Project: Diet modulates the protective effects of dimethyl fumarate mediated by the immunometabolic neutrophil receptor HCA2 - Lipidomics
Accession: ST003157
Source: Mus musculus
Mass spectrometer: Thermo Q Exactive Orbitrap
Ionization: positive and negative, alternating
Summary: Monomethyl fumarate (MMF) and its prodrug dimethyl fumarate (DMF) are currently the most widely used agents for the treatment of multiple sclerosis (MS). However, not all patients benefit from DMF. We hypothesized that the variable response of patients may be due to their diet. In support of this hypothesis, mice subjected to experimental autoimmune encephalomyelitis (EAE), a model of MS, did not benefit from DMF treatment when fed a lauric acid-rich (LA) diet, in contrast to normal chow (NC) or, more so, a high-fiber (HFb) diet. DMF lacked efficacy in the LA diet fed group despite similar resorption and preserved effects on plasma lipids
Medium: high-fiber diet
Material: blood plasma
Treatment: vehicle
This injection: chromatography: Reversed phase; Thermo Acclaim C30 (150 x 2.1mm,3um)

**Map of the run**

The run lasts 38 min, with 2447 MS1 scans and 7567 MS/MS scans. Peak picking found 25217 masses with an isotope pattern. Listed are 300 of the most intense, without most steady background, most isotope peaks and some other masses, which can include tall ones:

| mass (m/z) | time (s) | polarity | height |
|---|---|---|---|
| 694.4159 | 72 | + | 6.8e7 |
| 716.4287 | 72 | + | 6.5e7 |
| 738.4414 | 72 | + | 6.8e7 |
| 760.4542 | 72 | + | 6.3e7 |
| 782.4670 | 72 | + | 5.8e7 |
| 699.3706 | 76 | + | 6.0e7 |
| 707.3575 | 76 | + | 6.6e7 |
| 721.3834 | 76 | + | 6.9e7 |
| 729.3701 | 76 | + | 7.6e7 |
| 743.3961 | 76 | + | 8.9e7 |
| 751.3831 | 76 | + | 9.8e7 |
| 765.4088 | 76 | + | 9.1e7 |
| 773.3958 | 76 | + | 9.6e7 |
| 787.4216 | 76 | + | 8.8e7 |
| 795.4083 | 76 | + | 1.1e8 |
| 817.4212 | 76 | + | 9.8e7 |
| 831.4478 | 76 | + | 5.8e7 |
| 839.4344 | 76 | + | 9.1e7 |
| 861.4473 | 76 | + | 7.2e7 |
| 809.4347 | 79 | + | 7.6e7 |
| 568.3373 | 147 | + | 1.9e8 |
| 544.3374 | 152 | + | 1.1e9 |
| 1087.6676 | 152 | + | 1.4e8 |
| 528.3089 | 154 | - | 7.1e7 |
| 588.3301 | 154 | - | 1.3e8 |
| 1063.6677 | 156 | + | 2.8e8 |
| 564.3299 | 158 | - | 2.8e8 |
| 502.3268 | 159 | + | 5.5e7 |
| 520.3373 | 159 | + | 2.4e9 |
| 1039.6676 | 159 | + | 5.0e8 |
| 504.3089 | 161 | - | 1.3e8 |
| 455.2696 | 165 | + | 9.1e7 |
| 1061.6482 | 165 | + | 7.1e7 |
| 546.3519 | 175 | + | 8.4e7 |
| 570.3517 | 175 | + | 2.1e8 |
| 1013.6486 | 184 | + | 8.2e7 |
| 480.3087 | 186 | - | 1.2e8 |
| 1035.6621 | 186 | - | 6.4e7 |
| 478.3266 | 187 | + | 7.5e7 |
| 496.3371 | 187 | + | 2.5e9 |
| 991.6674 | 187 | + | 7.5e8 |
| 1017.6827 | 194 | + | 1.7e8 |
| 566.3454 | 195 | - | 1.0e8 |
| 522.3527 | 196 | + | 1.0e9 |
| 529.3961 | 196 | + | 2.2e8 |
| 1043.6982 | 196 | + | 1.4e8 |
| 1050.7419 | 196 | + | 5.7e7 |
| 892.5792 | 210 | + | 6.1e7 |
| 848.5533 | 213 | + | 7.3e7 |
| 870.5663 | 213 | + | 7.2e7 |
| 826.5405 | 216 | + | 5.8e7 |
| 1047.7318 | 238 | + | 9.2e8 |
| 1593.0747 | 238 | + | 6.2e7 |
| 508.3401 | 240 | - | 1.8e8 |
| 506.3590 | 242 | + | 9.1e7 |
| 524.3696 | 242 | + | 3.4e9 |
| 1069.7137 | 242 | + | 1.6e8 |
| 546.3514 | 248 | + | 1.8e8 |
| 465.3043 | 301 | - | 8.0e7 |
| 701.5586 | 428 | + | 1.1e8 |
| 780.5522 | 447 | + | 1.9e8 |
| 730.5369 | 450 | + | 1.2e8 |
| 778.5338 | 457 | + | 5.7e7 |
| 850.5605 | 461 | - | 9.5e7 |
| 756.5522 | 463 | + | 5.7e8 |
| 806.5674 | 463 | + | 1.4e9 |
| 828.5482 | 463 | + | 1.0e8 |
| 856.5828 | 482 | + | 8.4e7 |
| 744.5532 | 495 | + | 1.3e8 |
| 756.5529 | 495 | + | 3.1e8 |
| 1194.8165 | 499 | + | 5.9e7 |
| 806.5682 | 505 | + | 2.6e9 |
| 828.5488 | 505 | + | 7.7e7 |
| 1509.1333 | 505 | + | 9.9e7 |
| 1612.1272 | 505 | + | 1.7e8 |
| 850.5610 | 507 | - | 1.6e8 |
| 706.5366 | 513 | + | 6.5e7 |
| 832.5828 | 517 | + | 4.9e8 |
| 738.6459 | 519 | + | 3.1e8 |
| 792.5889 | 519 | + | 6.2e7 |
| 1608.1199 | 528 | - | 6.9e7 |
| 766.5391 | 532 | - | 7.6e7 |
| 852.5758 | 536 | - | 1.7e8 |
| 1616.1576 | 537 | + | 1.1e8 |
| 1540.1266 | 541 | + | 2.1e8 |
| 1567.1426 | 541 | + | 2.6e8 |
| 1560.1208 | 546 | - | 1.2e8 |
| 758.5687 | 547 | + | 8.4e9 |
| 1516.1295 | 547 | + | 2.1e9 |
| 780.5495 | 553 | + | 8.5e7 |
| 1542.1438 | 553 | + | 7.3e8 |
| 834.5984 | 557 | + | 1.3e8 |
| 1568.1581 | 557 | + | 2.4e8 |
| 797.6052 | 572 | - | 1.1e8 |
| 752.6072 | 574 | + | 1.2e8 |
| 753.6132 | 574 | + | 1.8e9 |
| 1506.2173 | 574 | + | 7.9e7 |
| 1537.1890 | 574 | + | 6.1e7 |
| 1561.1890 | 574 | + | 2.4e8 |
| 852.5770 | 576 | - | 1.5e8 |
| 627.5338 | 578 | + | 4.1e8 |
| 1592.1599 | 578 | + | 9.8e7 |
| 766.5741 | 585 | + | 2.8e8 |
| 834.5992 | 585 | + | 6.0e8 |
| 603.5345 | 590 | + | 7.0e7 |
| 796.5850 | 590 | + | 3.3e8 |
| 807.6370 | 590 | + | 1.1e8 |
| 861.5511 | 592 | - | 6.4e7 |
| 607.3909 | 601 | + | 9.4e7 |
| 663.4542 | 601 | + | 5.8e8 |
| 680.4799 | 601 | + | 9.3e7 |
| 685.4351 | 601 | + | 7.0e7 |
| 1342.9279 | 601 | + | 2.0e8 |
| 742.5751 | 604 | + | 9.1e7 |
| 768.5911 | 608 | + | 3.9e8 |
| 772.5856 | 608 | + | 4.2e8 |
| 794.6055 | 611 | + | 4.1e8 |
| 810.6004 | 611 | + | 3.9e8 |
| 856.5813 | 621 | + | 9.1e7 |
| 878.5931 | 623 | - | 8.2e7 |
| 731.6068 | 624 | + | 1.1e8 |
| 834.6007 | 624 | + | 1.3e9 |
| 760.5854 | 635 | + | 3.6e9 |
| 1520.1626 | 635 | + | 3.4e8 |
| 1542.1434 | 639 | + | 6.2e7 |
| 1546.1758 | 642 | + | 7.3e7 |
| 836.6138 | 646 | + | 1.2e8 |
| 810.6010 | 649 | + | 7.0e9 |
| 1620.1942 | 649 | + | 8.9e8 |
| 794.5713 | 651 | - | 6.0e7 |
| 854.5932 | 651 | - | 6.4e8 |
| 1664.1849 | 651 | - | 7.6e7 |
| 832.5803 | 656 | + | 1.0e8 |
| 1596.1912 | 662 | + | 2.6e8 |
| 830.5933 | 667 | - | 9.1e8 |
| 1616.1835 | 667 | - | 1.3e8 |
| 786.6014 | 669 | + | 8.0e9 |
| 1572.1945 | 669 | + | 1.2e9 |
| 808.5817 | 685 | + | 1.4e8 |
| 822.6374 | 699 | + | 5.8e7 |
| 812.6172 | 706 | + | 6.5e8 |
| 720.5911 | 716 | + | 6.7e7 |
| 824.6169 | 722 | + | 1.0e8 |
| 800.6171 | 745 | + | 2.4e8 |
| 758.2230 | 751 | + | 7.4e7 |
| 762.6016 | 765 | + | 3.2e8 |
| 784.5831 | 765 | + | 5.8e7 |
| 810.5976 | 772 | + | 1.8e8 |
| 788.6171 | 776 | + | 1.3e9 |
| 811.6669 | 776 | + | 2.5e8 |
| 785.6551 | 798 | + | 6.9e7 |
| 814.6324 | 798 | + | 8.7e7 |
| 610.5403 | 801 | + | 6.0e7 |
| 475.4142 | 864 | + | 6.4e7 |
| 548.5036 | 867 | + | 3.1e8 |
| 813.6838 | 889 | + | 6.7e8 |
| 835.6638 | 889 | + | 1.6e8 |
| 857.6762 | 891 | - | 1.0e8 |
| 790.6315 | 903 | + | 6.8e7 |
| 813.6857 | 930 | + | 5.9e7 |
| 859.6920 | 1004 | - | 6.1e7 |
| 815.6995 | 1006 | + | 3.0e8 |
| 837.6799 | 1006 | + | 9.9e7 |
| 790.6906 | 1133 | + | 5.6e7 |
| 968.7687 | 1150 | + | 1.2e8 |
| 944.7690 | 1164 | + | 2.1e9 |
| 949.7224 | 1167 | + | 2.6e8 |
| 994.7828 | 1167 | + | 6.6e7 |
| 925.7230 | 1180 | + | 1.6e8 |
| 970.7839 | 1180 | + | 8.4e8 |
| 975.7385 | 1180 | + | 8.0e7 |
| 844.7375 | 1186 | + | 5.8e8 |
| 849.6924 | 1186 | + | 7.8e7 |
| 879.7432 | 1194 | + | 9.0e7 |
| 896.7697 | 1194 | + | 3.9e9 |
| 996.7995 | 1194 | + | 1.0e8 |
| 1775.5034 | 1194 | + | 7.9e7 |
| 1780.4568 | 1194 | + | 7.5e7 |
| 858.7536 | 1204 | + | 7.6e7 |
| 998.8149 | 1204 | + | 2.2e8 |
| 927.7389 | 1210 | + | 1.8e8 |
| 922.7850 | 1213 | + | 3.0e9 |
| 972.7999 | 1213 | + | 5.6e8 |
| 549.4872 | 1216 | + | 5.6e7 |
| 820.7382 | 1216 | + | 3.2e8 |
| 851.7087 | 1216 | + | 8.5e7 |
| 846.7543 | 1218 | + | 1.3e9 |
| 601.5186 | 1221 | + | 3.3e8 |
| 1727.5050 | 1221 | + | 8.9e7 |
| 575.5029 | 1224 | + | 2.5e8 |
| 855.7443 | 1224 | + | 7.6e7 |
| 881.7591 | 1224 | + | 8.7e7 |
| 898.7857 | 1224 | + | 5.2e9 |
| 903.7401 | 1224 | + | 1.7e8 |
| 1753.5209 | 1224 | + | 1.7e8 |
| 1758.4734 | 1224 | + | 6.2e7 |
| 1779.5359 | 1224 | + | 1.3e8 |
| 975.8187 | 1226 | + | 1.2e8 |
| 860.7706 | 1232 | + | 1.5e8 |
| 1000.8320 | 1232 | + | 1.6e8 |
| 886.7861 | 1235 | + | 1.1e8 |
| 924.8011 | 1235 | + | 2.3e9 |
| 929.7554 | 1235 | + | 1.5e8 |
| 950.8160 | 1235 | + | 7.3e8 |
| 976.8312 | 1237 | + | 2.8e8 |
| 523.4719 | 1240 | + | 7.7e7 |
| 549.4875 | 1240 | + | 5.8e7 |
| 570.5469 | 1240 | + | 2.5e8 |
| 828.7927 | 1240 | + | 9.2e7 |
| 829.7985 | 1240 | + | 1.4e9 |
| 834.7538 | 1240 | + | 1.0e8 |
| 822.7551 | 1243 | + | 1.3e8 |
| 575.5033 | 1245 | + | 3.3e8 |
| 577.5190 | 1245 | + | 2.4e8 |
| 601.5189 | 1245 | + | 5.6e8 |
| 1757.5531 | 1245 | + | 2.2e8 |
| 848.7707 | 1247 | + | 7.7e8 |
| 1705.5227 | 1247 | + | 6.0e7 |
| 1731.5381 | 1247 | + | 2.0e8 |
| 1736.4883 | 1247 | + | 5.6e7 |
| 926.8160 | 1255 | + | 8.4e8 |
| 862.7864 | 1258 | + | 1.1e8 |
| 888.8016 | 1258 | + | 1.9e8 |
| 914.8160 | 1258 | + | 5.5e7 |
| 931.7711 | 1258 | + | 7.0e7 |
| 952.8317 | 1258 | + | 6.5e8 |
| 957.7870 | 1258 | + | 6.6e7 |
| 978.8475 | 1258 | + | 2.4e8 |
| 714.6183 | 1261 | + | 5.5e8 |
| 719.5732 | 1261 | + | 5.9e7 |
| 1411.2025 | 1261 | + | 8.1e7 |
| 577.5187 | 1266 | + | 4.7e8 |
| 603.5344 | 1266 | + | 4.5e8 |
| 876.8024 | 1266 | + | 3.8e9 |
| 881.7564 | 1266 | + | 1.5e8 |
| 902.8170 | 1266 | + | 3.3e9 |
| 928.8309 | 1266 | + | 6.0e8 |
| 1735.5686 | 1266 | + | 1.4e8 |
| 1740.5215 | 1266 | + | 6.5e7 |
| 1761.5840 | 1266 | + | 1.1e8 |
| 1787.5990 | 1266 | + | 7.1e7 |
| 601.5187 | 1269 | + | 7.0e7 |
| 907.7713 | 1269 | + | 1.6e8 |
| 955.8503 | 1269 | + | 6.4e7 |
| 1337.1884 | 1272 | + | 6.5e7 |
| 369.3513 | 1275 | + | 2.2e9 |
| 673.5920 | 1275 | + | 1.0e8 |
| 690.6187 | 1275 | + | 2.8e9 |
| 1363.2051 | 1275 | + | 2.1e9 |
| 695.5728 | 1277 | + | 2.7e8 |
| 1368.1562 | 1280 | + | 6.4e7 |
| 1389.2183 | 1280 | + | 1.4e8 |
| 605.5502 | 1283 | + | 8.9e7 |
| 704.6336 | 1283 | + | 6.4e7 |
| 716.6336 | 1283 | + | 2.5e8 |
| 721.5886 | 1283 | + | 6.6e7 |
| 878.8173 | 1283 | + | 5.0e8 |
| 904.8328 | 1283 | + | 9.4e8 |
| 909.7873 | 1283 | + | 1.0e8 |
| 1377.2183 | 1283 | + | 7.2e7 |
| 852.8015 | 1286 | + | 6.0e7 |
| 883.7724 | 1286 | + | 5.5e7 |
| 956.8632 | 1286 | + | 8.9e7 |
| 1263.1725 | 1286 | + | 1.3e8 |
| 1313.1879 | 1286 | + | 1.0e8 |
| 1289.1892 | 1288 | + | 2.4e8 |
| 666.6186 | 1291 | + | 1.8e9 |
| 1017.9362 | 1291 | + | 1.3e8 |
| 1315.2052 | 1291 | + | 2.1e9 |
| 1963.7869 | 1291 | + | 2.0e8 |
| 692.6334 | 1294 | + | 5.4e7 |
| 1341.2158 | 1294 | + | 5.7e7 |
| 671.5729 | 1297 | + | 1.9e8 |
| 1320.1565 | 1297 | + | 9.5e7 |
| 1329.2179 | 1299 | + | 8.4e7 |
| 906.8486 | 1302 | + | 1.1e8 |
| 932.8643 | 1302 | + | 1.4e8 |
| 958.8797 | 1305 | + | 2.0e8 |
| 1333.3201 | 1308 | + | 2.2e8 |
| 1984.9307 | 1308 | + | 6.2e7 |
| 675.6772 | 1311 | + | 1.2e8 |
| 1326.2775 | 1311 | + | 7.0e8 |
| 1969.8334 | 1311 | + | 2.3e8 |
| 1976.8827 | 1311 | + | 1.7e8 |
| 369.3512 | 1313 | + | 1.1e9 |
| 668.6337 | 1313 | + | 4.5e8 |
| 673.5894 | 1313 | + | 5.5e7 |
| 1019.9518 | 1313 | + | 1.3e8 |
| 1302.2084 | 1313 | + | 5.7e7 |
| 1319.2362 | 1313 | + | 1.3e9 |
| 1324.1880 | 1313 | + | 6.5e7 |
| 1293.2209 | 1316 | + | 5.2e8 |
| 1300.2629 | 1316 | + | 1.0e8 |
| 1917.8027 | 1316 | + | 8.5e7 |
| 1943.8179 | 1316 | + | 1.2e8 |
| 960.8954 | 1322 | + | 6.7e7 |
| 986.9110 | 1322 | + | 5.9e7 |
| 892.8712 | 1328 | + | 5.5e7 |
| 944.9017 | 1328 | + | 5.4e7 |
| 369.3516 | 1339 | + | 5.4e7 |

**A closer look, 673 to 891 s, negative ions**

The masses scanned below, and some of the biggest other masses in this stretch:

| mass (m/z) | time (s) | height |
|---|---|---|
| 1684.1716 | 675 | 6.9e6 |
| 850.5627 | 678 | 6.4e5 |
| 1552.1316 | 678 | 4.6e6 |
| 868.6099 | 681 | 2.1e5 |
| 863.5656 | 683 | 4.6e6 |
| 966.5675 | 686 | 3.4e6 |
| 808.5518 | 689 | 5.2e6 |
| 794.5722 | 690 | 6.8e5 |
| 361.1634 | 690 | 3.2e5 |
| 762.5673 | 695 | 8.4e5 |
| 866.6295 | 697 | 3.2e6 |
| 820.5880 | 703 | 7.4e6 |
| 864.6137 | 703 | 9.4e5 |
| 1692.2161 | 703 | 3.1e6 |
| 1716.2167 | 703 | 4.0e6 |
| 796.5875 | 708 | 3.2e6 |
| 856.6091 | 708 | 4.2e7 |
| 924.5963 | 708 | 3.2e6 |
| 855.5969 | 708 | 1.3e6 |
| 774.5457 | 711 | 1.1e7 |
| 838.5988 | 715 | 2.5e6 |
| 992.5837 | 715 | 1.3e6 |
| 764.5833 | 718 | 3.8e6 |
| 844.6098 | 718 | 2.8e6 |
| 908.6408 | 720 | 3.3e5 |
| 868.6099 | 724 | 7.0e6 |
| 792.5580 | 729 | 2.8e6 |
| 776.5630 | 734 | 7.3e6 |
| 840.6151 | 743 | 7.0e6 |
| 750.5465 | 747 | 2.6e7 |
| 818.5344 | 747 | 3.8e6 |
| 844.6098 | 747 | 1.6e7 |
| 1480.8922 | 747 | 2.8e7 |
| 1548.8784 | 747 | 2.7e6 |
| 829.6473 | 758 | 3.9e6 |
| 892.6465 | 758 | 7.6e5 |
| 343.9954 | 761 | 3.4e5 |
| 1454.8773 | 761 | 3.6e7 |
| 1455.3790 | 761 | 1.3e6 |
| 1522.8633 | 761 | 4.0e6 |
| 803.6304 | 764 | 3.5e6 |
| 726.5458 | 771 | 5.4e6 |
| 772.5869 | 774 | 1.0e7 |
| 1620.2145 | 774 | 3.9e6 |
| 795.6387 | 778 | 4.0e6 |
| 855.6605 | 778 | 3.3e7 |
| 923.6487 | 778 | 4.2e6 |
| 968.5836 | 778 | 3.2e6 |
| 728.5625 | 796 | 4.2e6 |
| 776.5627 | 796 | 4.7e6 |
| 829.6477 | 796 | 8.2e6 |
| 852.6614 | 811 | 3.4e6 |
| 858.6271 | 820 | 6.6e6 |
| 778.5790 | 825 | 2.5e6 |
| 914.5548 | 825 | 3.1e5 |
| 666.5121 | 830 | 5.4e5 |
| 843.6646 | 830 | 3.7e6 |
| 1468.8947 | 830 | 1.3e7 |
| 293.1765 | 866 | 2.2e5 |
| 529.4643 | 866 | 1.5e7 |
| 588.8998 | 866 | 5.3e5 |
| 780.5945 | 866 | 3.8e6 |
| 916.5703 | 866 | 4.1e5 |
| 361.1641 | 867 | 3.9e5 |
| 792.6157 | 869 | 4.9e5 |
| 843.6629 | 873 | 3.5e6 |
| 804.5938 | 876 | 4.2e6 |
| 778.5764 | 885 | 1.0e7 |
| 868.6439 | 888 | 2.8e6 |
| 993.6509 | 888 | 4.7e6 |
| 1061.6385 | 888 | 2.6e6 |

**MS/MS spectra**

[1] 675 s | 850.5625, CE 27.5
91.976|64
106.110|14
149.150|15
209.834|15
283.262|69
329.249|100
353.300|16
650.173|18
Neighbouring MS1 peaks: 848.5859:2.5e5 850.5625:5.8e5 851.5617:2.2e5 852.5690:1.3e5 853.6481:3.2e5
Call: Best ion formula, uncertain: C45H82NNaO10P-. This ion alone may not settle the call.

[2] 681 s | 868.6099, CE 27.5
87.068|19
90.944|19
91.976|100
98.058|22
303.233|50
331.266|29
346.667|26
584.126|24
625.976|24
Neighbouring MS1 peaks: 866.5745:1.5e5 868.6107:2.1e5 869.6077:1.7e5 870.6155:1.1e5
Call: Ion C48H87NO10P-, likely [M+HCOO]- of C47H86NO8P; structure open. Likely class: Glycerophospholipids. A better scan would help confirm this.
Peak formulas, by exact mass:
303.233 C20H31O2-
331.266 C22H35O2-

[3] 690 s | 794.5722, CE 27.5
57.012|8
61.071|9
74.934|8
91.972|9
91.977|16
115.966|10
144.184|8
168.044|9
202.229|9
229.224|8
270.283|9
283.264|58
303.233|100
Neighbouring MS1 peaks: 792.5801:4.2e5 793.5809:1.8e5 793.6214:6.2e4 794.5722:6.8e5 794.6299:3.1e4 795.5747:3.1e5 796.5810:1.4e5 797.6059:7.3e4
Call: Ion C45H81NO8P-, likely [M-H]- of C45H82NO8P; structure open. A better scan would help confirm this.
Peak formulas, by exact mass:
168.044 C4H11NO4P-
270.283 C17H36NO-
283.264 C18H35O2-
303.233 C20H31O2-

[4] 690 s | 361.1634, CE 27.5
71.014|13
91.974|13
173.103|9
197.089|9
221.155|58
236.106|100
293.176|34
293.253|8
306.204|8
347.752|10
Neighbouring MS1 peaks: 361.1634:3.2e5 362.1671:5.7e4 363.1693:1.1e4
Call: Tentative formulas, best first: C20H25O6-, score 0.22. Fragments with one fitting formula: 71.014 C3H3O2-.

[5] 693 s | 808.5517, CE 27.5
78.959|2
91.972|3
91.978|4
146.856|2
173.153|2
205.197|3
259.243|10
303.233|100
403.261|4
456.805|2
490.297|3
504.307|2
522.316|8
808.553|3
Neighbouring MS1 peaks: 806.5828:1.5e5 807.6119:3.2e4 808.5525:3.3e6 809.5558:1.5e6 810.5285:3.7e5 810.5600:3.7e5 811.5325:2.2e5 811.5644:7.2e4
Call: Ion C45H79NO9P-, likely [M-H]- of C45H80NO9P; structure open.
Peak formulas, by exact mass:
259.243 C19H31-
303.233 C20H31O2-
808.553 C45H79NO9P- precursor
Chance of each structure for C45H80NO9P [M-H]-:
CCCCCC=CCC=CCC=CCC=CCCCC(=O)OC(COC(C)=O)COP(=O)(O)OCCNC(=O)CCCCCCCCCCCCCCCCC: 19%
CCCCCC=CCC=CCC=CCC=CCCCC(=O)OCC(COP(=O)(O)OCCNC(=O)CCCCCCCCCCCCCCCCC)OC(C)=O: 12%
CCCCCC=CCC=CCC=CCC=CCCCC(=O)OCC(COP(=O)(O)OCCNC(=O)CCCCCCC)OC(=O)CCCCCCCCCCC: 3%
CCCCCC=CCC=CCC=CCC=CCCCC(=O)OCC(COP(=O)(O)OCCNC(=O)CCCCC)OC(=O)CCCCCCCCCCCCC: 3%
other: 63%

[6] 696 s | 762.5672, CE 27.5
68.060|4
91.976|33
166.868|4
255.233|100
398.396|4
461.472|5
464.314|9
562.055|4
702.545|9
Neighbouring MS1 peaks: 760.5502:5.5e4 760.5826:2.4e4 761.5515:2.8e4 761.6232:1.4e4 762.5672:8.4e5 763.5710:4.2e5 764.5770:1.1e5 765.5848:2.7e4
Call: Ion C41H81NO9P-, likely [M+HCOO]- of C40H80NO7P; structure open.
Peak formulas, by exact mass:
255.233 C16H31O2-
461.472 C32H61O-
464.314 C23H47NO6P-
702.545 C39H77NO7P- (loss of C2H4O2)

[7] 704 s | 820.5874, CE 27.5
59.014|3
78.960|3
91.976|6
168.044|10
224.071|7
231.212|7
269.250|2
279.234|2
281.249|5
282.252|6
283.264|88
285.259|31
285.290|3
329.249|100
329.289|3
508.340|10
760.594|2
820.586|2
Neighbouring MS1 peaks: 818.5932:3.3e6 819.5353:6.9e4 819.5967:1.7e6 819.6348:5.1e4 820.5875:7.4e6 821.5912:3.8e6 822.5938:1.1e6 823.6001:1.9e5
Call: Ion C47H83NO8P-, likely [M-H]- of C47H84NO8P; structure open. Likely class: Glycerophospholipids.
Peak formulas, by exact mass:
168.044 C4H11NO4P-
224.071 C7H15NO5P-
231.212 C17H27-
281.249 C18H33O2-
283.264 C18H35O2-
285.259 C21H33-
329.249 C22H33O2-
508.340 C25H51NO7P-
820.586 C47H83NO8P- precursor
Chance of each structure for C47H84NO8P [M-H]-:
CCCCCC=CCC=CCC=CCC=CCC=CCCC(=O)OCC(COP(=O)(O)OCCN(C)C)OC(=O)CCCCCCCCCCCCCCCCC: 22%
CCCCCC=CCC=CCC=CCC=CCC=CCCC(=O)OC(COC(=O)CCCCCCCCCCCCCCCCC)COP(=O)(O)OCCN(C)C: 17%
other: 61%

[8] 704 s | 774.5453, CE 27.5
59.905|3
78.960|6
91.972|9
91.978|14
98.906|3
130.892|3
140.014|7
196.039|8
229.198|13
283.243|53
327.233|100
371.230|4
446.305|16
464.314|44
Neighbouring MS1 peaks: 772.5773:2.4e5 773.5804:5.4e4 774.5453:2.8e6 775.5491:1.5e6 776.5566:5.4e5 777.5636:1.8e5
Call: Tentatively the lipid PE O-40:7 (C45H78NO7P, [M-H]-).
Peak formulas, by exact mass:
78.960 O3P-
196.039 C5H11NO5P-
229.198 C17H25-
283.243 C21H31-
446.305 C23H45NO5P-
464.314 C23H47NO6P-

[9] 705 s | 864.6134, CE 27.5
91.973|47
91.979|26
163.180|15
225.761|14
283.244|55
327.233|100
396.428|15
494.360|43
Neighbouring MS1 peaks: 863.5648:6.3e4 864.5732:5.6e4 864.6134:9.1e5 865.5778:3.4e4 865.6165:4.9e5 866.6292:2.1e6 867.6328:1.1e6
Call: Tentatively the lipid PC O-40:6 (C48H86NO7P, [M+HCOO]-).
Peak formulas, by exact mass:
283.244 C21H31-
494.360 C25H53NO6P-

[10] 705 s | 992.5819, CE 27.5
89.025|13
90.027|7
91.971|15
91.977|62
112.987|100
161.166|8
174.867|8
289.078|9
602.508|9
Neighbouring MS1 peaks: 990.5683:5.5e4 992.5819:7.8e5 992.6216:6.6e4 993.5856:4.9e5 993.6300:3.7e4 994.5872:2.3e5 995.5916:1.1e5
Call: Fragments with one fitting formula: 161.166 C8H21N2O-, 89.025 C3H5O3-.

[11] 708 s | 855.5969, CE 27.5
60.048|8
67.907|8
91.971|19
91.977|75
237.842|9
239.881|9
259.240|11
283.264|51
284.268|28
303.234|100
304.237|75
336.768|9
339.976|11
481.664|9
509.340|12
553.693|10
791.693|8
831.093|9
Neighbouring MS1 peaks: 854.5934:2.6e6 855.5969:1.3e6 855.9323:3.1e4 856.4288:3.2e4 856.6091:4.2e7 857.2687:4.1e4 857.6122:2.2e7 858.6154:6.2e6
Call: The ion is C47H85NO10P-. The selected precursor is its M+1 isotope peak.

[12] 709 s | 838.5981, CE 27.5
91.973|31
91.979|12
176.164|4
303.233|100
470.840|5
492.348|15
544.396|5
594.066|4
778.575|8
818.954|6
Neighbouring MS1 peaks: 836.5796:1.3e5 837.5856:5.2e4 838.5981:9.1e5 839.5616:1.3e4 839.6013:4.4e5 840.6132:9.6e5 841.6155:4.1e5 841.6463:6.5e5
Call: Ion C47H85NO9P-, likely [M+HCOO]- of C46H84NO7P; structure open.
Peak formulas, by exact mass:
303.233 C20H31O2-
492.348 C25H51NO6P-
778.575 C45H81NO7P- (loss of C2H4O2)

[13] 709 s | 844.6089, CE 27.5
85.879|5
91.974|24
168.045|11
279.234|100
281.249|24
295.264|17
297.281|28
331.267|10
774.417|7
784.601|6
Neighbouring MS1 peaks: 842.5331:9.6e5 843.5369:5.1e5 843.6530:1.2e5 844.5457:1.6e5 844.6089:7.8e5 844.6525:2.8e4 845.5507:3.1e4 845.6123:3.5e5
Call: Best ion formula, uncertain: C46H87NO10P-.
Peak formulas, by exact mass:
168.045 C4H11NO4P-
279.234 C18H31O2-
281.249 C18H33O2-
295.264 C19H35O2-
297.281 C19H37O2-
331.267 C22H35O2-

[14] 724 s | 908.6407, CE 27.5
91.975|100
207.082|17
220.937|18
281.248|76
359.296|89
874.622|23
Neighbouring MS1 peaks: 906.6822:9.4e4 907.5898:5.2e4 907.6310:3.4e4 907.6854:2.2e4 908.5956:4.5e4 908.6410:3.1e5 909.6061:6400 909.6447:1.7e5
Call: Tentatively the lipid PC 42:5 (C50H90NO8P, [M+HCOO]-).
Peak formulas, by exact mass:
207.082 C15H11O-
220.937 C4NO8P-•
281.248 C18H33O2-
359.296 C24H39O2-

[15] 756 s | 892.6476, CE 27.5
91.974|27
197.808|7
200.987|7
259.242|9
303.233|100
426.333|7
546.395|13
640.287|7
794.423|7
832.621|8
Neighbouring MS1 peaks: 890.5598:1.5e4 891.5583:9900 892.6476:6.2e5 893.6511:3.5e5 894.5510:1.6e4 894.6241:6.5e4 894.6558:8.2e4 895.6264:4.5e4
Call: Best ion formula, uncertain: C49H91NNaO11-. This ion alone may not settle the call.
Peak formulas, by exact mass:
546.395 C31H55NaO6-•

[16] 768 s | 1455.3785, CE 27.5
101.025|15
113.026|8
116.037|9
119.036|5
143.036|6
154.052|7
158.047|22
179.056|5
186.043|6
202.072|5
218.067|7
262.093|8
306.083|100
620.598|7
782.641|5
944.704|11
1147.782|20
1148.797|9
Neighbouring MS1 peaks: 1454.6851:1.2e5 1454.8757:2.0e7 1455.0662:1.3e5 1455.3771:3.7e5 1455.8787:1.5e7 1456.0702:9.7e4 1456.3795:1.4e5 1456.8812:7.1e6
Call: Fragments with one fitting formula: 113.026 C5H5O3-, 101.025 C4H5O3-.

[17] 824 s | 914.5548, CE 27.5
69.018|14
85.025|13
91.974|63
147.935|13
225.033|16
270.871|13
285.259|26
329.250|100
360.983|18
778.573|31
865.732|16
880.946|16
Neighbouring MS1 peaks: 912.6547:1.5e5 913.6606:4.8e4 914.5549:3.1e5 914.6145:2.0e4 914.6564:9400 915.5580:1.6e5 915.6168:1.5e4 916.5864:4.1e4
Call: Best ion formula, uncertain: C51H81NO11P-.

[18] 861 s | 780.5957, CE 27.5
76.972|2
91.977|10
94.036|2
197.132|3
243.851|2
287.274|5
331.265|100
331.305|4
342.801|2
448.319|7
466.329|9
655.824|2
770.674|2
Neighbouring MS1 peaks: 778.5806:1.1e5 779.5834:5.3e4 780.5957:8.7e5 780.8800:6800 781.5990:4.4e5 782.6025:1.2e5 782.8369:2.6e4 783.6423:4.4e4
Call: Probably PE O-40:4, C45H84NO7P, as [M-H]-.
Peak formulas, by exact mass:
287.274 C21H35-
331.265 C22H35O2-
448.319 C23H47NO5P-
466.329 C23H49NO6P-

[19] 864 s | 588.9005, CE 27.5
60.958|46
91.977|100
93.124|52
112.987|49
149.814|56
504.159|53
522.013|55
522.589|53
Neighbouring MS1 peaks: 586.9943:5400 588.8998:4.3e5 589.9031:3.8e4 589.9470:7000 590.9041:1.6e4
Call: Reads as inorganic or metal-containing ion.

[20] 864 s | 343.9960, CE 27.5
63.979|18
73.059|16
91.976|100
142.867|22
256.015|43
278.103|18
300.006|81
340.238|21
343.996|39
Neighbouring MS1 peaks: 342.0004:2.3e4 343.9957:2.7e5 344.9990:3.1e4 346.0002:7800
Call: Tentative formulas, best first: C7H11N3O9PS-, score 0.08. Losses from the precursor: CO2 to 300.006.

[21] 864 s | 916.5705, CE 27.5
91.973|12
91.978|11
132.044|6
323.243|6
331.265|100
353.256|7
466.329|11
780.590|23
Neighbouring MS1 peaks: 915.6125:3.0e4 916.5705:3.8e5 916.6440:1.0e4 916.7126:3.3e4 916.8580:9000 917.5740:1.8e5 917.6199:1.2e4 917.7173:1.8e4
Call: Best ion formula, uncertain: C49H82F3NO9P-. This ion alone may not settle the call.

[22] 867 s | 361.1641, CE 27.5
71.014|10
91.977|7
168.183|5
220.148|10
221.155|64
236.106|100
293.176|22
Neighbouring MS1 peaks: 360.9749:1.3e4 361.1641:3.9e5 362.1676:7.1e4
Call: Best ion formula, uncertain: C18H26NaO6-. This ion alone may not settle the call.
Peak formulas, by exact mass:
71.014 C3H3O2-
221.155 C14H21O2- (loss of C4H5NaO4)
236.106 C13H16O4-•

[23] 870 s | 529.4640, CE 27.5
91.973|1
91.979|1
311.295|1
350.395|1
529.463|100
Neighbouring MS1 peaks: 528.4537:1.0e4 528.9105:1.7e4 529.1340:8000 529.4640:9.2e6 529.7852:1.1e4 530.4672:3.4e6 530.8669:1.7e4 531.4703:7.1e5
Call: Best ion formula, uncertain: C35H61O3-. A better scan would help confirm this.
Peak formulas, by exact mass:
311.295 C20H39O2-
529.463 C35H61O3- precursor
Chance of each structure for C35H62O3 [M-H]-:
Irganox 1076, CCCCCCCCCCCCCCCCCCOC(=O)CCc1cc(C(C)(C)C)c(O)c(C(C)(C)C)c1: 16%
octadecyl 3-(2,6-ditert-butyl-4-hydroxyphenyl)propanoate, CCCCCCCCCCCCCCCCCCOC(=O)CCc1c(C(C)(C)C)cc(O)cc1C(C)(C)C: 6%
octadecyl 3-(2,3-ditert-butyl-4-hydroxyphenyl)propanoate, CCCCCCCCCCCCCCCCCCOC(=O)CCc1ccc(O)c(C(C)(C)C)c1C(C)(C)C: 4%
other: 74%

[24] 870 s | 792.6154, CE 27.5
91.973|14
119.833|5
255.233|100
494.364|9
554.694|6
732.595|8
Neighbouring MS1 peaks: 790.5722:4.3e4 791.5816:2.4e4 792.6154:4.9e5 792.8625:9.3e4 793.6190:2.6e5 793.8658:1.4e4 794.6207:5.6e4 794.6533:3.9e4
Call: Tentatively the lipid PC O-33:0 (C41H84NO7P, [M+CH3COO]-). A better scan would help confirm this.
Peak formulas, by exact mass:
255.233 C16H31O2-
494.364 C25H53NO6P-
732.595 C41H83NO7P- (loss of C2H4O2)

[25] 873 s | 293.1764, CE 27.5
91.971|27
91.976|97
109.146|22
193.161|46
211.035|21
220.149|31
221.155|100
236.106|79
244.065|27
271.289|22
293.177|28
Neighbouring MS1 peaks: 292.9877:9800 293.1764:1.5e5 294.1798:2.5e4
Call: Best ion formula, uncertain: C17H25O4-. This spectrum alone may not be enough to confirm it.

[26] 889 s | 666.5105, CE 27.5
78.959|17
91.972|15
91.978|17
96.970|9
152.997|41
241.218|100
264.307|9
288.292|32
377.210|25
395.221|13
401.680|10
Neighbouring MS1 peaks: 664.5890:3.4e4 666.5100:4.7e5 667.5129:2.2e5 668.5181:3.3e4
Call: Tentative formulas, best first: C35H73NO8P-, score 0.57. Assuming C35H73NO8P-: fragments: 395.221 C18H36O7P-, 288.292 C17H38NO2-, 241.218 C15H29O2-, 152.997 C3H6O5P-, 96.970 H2O4P-, 78.959 O3P-.

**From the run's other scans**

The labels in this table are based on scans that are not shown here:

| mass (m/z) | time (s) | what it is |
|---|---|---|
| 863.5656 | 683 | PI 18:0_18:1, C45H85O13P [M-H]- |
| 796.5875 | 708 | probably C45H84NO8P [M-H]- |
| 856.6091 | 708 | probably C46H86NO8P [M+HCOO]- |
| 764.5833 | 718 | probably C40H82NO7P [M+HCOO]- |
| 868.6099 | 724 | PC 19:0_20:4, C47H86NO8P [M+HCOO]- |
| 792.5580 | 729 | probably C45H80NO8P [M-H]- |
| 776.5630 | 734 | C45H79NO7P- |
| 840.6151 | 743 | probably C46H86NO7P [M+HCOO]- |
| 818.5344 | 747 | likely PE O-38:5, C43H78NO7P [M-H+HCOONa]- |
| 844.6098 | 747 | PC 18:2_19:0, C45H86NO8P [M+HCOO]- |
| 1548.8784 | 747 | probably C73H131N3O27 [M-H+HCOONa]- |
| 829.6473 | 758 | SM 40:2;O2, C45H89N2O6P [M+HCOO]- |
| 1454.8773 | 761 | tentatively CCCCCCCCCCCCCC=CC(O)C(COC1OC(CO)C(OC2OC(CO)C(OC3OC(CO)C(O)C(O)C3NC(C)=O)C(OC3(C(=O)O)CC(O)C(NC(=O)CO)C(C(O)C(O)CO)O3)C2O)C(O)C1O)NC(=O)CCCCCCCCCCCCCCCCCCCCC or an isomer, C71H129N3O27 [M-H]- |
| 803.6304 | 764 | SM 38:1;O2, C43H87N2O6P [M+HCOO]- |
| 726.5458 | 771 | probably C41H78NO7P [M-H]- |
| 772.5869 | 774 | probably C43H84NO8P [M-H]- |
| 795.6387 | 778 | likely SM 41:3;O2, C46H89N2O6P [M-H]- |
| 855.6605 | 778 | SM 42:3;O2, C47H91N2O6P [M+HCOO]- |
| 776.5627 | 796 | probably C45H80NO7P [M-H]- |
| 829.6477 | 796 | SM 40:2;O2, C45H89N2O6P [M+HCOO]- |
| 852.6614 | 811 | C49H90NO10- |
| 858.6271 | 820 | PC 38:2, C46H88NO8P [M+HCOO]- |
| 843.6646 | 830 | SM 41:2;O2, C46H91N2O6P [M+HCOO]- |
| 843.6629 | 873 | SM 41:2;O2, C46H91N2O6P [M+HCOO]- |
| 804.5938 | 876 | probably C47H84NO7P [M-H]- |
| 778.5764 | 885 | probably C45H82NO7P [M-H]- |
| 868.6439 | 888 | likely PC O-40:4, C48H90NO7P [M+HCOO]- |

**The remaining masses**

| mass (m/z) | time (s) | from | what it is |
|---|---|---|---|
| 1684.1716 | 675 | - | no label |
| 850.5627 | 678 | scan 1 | tentatively C45H82NNaO10P- |
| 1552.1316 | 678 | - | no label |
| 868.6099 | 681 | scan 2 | probably C47H86NO8P [M+HCOO]- |
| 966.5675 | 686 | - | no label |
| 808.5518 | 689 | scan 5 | probably C45H80NO9P [M-H]- |
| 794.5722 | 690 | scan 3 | probably C45H82NO8P [M-H]- |
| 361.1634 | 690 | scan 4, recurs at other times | no label (perhaps background, or a peak's tail) |
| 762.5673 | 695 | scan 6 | probably C40H80NO7P [M+HCOO]- |
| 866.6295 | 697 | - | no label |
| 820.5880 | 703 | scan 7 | probably C47H84NO8P [M-H]- |
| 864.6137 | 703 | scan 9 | tentatively PC O-40:6, C48H86NO7P [M+HCOO]- |
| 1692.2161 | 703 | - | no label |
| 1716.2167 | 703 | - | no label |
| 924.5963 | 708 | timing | probably [M+HCOO+HCOONa]- of the molecule that gives 856.6091 (C46H86NO8P) |
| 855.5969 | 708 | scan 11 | perhaps an isotope peak of C47H85NO10P- |
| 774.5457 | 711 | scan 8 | tentatively PE O-40:7, C45H78NO7P [M-H]- |
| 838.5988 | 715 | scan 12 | probably C46H84NO7P [M+HCOO]- |
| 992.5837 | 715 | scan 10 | no label |
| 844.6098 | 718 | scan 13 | tentatively C46H87NO10P- |
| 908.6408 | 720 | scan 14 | tentatively PC 42:5, C50H90NO8P [M+HCOO]- |
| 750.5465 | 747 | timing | probably [M-H]- of the molecule that gives 818.5344 (likely PE O-38:5) |
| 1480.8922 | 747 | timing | probably [M-H]- of the molecule that gives 1548.8784 (C73H131N3O27) |
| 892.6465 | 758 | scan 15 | tentatively C49H91NNaO11- |
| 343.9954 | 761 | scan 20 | no label |
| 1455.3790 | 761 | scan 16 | no label |
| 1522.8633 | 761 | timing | probably [M-H+HCOONa]- of the molecule that gives 1454.8773 (C71H129N3O27) |
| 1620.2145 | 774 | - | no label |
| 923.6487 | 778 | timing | probably [M+HCOO+HCOONa]- of the molecule that gives 855.6605 (SM 42:3;O2) |
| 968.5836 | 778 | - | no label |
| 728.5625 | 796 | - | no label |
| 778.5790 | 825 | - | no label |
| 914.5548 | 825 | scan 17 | tentatively C51H81NO11P- |
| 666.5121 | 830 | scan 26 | no label |
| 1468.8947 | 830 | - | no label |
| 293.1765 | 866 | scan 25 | tentatively C17H25O4- |
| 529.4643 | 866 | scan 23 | tentatively C35H61O3- |
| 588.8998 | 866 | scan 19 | probably an inorganic or metal-containing ion |
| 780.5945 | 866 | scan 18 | likely PE O-40:4, C45H84NO7P [M-H]- |
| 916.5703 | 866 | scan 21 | tentatively C49H82F3NO9P- |
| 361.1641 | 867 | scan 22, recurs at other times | tentatively C18H26NaO6- (perhaps background, or a peak's tail) |
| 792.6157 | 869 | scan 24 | tentatively PC O-33:0, C41H84NO7P [M+CH3COO]- |
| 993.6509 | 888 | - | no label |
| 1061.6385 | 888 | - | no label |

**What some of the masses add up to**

- At 708 s, 2 masses probably come from one molecule, C46H86NO8P: 856.6091 [M+HCOO]- and 924.5963 [M+HCOO+HCOONa]-.
- At 747 s, 2 masses probably come from one molecule, likely PE O-38:5 (C43H78NO7P): 818.5344 [M-H+HCOONa]- and 750.5465 [M-H]-.
- At 747 s, 2 masses probably come from one molecule, C73H131N3O27: 1548.8784 [M-H+HCOONa]- and 1480.8922 [M-H]-.
- At 761 s, 2 masses probably come from one molecule, tentatively CCCCCCCCCCCCCC=CC(O)C(COC1OC(CO)C(OC2OC(CO)C(OC3OC(CO)C(O)C(O)C3NC(C)=O)C(OC3(C(=O)O)CC(O)C(NC(=O)CO)C(C(O)C(O)CO)O3)C2O)C(O)C1O)NC(=O)CCCCCCCCCCCCCCCCCCCCC or an isomer (C71H129N3O27): 1454.8773 [M-H]- and 1522.8633 [M-H+HCOONa]-.
- At 778 s, 2 masses probably come from one molecule, SM 42:3;O2 (C47H91N2O6P): 855.6605 [M+HCOO]- and 923.6487 [M+HCOO+HCOONa]-.